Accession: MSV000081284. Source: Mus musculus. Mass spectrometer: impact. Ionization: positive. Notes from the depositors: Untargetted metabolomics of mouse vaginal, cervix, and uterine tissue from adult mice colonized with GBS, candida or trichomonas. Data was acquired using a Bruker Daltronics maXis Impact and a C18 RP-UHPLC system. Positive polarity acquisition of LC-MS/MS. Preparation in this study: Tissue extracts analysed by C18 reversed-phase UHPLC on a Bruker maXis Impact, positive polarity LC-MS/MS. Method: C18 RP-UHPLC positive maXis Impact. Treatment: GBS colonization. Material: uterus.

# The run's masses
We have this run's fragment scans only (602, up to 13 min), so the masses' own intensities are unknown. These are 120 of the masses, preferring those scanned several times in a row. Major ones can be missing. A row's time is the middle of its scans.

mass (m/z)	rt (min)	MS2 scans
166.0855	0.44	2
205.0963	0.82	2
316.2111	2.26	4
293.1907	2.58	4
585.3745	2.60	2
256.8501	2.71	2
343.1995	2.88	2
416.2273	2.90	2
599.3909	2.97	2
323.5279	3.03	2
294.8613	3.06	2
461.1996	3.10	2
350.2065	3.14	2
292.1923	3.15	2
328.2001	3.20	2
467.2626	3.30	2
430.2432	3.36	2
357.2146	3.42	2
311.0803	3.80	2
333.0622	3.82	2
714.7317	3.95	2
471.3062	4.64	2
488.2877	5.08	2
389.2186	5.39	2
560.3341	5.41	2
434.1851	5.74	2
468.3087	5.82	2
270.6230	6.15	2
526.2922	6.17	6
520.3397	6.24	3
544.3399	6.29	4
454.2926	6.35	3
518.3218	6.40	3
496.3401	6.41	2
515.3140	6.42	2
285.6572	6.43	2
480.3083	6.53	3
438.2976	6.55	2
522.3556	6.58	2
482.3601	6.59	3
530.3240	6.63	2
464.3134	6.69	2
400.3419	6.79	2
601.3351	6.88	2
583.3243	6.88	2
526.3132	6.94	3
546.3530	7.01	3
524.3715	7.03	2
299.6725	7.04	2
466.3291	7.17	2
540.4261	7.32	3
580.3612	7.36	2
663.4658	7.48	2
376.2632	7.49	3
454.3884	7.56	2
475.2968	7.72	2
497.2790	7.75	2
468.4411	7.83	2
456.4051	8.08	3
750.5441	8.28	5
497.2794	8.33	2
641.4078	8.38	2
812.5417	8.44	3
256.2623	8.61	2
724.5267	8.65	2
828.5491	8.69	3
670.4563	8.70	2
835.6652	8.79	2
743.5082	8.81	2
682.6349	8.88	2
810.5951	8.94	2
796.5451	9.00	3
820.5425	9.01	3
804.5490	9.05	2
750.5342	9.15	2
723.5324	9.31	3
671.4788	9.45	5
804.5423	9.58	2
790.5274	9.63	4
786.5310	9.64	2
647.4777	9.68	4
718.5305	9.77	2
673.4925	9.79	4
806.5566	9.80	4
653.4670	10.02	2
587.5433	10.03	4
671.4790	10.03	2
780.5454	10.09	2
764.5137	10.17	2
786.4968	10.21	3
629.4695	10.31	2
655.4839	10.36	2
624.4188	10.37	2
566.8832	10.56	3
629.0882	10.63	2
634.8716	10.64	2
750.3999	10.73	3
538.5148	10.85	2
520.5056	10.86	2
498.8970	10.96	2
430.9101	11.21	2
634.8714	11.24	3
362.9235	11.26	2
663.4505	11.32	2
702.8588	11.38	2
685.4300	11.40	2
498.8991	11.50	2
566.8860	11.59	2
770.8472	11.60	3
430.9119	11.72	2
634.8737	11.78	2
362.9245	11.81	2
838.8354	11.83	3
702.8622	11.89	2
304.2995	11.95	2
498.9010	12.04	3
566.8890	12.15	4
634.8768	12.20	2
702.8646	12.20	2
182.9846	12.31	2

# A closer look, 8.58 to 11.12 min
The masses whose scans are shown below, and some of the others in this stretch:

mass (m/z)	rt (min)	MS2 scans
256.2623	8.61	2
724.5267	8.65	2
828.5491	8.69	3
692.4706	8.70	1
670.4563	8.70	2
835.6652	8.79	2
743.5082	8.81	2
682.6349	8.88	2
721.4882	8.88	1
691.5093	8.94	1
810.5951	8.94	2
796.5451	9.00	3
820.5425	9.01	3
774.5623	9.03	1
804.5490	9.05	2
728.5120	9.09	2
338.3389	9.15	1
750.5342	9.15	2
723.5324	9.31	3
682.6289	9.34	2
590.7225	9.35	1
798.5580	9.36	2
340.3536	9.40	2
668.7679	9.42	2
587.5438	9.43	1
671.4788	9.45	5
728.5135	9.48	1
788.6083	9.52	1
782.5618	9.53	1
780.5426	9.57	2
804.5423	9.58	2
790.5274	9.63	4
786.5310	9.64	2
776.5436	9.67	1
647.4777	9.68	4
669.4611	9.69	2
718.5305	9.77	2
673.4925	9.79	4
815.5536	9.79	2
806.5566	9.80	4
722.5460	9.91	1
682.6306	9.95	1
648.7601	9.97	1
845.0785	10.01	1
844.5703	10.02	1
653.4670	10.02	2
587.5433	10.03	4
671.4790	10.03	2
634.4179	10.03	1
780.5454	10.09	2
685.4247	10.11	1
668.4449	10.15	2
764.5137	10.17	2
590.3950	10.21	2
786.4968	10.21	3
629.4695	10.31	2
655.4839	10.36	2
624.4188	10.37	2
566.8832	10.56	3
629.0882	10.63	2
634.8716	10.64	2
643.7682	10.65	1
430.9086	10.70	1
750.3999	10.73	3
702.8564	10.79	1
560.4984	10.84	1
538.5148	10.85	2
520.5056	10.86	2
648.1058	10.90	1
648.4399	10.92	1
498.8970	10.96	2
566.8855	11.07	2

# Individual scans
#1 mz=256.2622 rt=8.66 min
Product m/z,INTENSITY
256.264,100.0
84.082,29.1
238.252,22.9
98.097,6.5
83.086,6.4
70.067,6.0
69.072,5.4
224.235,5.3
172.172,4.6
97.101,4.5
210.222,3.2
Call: Composition C16H34NO+; not identified further. A better scan would help confirm this.

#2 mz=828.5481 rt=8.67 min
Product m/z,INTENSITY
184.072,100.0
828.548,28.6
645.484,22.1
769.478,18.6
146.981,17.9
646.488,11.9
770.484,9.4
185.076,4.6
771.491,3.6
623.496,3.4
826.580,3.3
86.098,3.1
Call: Best ion formula, uncertain: C46H80NNaO8P+. (p = 0.89). Likely class: Glycerophospholipids.
Fragment ions: 769.478 C43H71NaO8P+ (C3H9N lost) | 828.548 C46H80NNaO8P+ (precursor)

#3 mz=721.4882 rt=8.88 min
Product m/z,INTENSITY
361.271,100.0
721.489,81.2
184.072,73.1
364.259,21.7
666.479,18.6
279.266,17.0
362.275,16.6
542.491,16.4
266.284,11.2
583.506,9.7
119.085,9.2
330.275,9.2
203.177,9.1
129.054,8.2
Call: Low-mass fragments fit 119.085 C9H11+.

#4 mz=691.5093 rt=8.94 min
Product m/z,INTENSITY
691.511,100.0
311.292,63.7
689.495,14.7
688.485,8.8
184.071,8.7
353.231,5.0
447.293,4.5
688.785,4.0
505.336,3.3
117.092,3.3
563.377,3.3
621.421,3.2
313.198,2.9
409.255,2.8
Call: Best ion formula, uncertain: C39H72NaO8+. A better scan would help confirm this.

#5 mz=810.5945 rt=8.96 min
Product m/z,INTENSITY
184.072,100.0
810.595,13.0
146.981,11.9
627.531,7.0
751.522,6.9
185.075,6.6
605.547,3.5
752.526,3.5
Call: Composition C44H86NNaO8P+; not identified further.

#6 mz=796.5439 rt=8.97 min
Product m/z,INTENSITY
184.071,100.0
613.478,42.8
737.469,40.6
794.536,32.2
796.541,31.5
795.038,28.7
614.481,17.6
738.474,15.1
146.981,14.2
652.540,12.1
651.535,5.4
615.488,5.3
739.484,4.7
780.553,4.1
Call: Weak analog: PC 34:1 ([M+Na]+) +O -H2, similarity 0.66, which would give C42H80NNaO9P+. Precursor loses C3H9N to 737.469.

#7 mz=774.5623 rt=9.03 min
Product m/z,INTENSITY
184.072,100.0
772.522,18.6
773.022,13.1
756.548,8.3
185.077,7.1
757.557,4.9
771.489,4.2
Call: Best ion formula, uncertain: C42H81NO9P+. (p = 0.54)

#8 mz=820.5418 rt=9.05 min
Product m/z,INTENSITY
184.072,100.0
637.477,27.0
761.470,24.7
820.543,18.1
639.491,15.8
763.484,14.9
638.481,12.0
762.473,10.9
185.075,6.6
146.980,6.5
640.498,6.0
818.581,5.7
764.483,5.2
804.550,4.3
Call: Composition C44H80NNaO9P+; not identified further. A better scan would help confirm this.

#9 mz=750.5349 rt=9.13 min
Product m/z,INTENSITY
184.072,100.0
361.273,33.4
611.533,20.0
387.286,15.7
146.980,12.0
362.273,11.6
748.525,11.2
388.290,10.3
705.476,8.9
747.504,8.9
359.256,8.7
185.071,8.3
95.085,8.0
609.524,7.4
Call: Low-mass fragments fit 95.085 C7H11+.

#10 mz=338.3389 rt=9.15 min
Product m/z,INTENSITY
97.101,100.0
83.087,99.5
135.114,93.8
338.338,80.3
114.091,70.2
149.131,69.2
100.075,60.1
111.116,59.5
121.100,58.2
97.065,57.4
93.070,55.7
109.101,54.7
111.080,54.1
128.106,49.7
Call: Low-mass fragments fit 121.100 C9H13+, 111.116 C8H15+, 109.101 C8H13+, 97.101 C7H13+, 97.065 C6H9O+, 93.070 C7H9+.

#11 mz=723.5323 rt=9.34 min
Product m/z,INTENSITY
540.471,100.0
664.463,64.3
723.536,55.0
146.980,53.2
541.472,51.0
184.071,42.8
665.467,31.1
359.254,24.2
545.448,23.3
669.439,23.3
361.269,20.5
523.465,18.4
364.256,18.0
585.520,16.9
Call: No confident match or formula.

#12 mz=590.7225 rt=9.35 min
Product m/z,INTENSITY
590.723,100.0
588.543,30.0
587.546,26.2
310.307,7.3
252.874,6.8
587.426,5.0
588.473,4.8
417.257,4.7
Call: Likely inorganic or metal-containing ion. A better scan would help confirm this. (p = 0.78)

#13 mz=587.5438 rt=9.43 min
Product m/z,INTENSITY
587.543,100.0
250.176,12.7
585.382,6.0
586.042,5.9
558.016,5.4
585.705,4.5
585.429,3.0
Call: Likely inorganic or metal-containing ion. A better scan would help confirm this. (p = 0.57)

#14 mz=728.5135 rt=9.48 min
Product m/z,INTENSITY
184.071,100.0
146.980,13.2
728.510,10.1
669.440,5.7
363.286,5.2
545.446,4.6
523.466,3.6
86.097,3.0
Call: Best ion formula, uncertain: C38H76NNaO8P+. (p = 0.75).
Fragment ions: 363.286 C21H40NaO3+

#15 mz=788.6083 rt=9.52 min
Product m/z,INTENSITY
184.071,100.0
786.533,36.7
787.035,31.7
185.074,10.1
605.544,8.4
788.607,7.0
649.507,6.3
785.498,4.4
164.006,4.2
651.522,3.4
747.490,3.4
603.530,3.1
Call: Best ion formula, uncertain: C44H85NO8P+. The selected precursor is its M+2 isotope peak.

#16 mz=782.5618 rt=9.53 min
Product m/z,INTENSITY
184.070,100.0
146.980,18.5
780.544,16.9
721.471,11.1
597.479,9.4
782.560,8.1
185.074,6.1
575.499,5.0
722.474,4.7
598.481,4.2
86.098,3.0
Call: Best ion formula, uncertain: C42H82NNaO8P+. A better scan would help confirm this. (p = 0.72).
Fragment ions: 575.499 C35H68NaO4+ | 782.560 C42H82NNaO8P+ (precursor)

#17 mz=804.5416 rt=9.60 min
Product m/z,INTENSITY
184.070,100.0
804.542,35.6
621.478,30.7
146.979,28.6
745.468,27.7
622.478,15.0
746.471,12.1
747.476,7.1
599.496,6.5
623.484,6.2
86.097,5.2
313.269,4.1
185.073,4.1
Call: Precursor loses C3H9N to 745.468. Low-mass fragments fit 86.097 C5H12N+.

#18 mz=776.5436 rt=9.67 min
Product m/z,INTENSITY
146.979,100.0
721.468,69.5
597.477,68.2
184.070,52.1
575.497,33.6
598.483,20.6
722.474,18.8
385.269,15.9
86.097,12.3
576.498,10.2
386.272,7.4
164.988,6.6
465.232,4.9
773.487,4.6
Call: Best ion formula, uncertain: C41H79NO10P+. The call may need more than this one scan. (p = 0.66).
Fragment ions: 86.097 C5H12N+ | 146.979 C3HNO6+• | 385.269 C18H42O6P+
Candidates for C41H78NO10P [M+H]+, with the chance of each: CCCCCCCCCC=CCCCCCCCC(=O)NC(COP(=O)(O)OCC(O)COC(=O)CCCCCCCCCCCCCCC)C(=O)O, p=0.34 | none of these, p=0.66

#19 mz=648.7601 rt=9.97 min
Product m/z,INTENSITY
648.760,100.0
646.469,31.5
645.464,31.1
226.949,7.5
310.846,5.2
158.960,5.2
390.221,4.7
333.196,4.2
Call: Likely inorganic or metal-containing ion. A better scan would help confirm this. (p = 0.78)

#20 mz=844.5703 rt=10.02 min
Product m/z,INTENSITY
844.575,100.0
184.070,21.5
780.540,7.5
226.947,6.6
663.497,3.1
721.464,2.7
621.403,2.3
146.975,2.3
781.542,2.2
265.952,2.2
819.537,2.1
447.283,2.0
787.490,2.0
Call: Best ion formula, uncertain: C45H83NO11P+. A better scan would help confirm this.

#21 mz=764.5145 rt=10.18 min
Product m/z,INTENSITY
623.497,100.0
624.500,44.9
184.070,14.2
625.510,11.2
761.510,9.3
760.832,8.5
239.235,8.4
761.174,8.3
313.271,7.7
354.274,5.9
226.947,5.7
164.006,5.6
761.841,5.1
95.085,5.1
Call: Precursor loses C2H8NO4P to 623.497. Low-mass fragments fit 95.085 C7H11+.

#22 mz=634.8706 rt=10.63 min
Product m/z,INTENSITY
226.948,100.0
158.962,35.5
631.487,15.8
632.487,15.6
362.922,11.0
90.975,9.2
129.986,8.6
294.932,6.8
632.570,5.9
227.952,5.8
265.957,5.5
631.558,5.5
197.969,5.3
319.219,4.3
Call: Likely inorganic or metal-containing ion. (p = 0.80)

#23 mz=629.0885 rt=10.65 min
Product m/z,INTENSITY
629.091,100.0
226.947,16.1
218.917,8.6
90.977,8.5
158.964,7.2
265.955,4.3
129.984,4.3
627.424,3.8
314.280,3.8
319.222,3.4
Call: Likely inorganic or metal-containing ion. (p = 0.80)

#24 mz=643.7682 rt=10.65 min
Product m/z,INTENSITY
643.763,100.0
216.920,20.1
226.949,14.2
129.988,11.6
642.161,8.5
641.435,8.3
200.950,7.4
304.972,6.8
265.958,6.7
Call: Likely inorganic or metal-containing ion. (p = 0.80)

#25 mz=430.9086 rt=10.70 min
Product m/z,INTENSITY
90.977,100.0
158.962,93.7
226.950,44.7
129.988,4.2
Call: Likely inorganic or metal-containing ion. (p = 0.80)

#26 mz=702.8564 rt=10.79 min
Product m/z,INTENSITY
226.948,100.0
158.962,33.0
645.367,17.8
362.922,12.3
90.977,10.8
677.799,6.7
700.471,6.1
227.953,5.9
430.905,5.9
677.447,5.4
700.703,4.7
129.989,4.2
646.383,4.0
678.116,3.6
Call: Likely salt cluster ion: C7H14O21P2Na9+. (p = 0.82)

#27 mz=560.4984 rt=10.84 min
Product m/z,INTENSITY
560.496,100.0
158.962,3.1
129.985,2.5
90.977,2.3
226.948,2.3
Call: Likely inorganic or metal-containing ion. A better scan would help confirm this. (p = 0.78)

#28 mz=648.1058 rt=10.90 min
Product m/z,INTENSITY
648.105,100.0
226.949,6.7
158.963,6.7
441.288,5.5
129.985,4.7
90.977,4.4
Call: Likely inorganic or metal-containing ion. (p = 0.80)

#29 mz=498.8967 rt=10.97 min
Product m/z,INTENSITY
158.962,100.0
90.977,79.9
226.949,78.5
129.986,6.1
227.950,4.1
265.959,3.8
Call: Likely salt cluster ion: C7H3O10F6Na6+. (p = 0.96)

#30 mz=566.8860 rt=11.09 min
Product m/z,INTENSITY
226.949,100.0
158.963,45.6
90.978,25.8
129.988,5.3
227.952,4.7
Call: Likely salt cluster ion. (p = 0.80)

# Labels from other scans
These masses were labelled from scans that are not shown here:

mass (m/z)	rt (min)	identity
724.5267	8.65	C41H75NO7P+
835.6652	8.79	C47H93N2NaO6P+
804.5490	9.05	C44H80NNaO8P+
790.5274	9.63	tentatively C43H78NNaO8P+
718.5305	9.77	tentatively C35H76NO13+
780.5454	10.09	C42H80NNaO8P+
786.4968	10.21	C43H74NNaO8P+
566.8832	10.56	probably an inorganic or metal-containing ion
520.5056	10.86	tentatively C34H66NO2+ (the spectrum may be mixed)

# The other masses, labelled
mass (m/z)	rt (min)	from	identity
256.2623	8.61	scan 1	probably C16H34NO+
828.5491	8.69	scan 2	tentatively C46H80NNaO8P+
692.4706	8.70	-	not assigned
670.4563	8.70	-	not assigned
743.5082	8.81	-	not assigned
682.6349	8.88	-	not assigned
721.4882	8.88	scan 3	not assigned
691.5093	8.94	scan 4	tentatively C39H72NaO8+
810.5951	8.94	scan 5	probably C44H86NNaO8P+
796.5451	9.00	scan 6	not assigned
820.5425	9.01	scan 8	probably C44H80NNaO9P+
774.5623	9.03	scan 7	tentatively C42H81NO9P+
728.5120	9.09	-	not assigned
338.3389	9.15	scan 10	not assigned
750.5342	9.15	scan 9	not assigned
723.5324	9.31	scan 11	not assigned
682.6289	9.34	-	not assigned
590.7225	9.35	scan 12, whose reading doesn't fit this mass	not assigned
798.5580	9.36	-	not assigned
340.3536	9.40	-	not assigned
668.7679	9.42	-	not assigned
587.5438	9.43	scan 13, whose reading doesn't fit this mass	not assigned
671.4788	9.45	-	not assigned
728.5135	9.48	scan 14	tentatively C38H76NNaO8P+
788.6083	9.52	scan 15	perhaps an isotope peak of C44H85NO8P+
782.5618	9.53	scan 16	tentatively C42H82NNaO8P+
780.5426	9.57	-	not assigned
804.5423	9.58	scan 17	not assigned
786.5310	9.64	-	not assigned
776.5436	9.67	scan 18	tentatively C41H79NO10P+
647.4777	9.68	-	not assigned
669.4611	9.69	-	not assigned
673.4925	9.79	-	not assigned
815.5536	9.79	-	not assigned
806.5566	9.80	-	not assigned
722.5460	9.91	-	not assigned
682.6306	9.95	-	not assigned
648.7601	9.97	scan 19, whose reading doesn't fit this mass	not assigned
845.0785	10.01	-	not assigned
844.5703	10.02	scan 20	tentatively C45H83NO11P+
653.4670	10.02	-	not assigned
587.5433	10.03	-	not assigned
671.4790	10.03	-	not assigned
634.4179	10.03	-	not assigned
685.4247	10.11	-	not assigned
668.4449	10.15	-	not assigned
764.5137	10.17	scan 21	not assigned
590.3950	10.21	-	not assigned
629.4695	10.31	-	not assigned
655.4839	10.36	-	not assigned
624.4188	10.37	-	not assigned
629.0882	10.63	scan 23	probably an inorganic or metal-containing ion
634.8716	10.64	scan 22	probably an inorganic or metal-containing ion
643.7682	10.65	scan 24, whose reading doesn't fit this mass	not assigned
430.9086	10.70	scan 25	probably an inorganic or metal-containing ion
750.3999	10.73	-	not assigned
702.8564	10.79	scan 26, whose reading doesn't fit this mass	not assigned
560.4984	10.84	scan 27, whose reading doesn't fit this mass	not assigned
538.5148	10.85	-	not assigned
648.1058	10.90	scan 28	probably an inorganic or metal-containing ion
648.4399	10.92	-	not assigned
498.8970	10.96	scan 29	probably a salt cluster ion
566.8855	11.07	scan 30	probably a salt cluster ion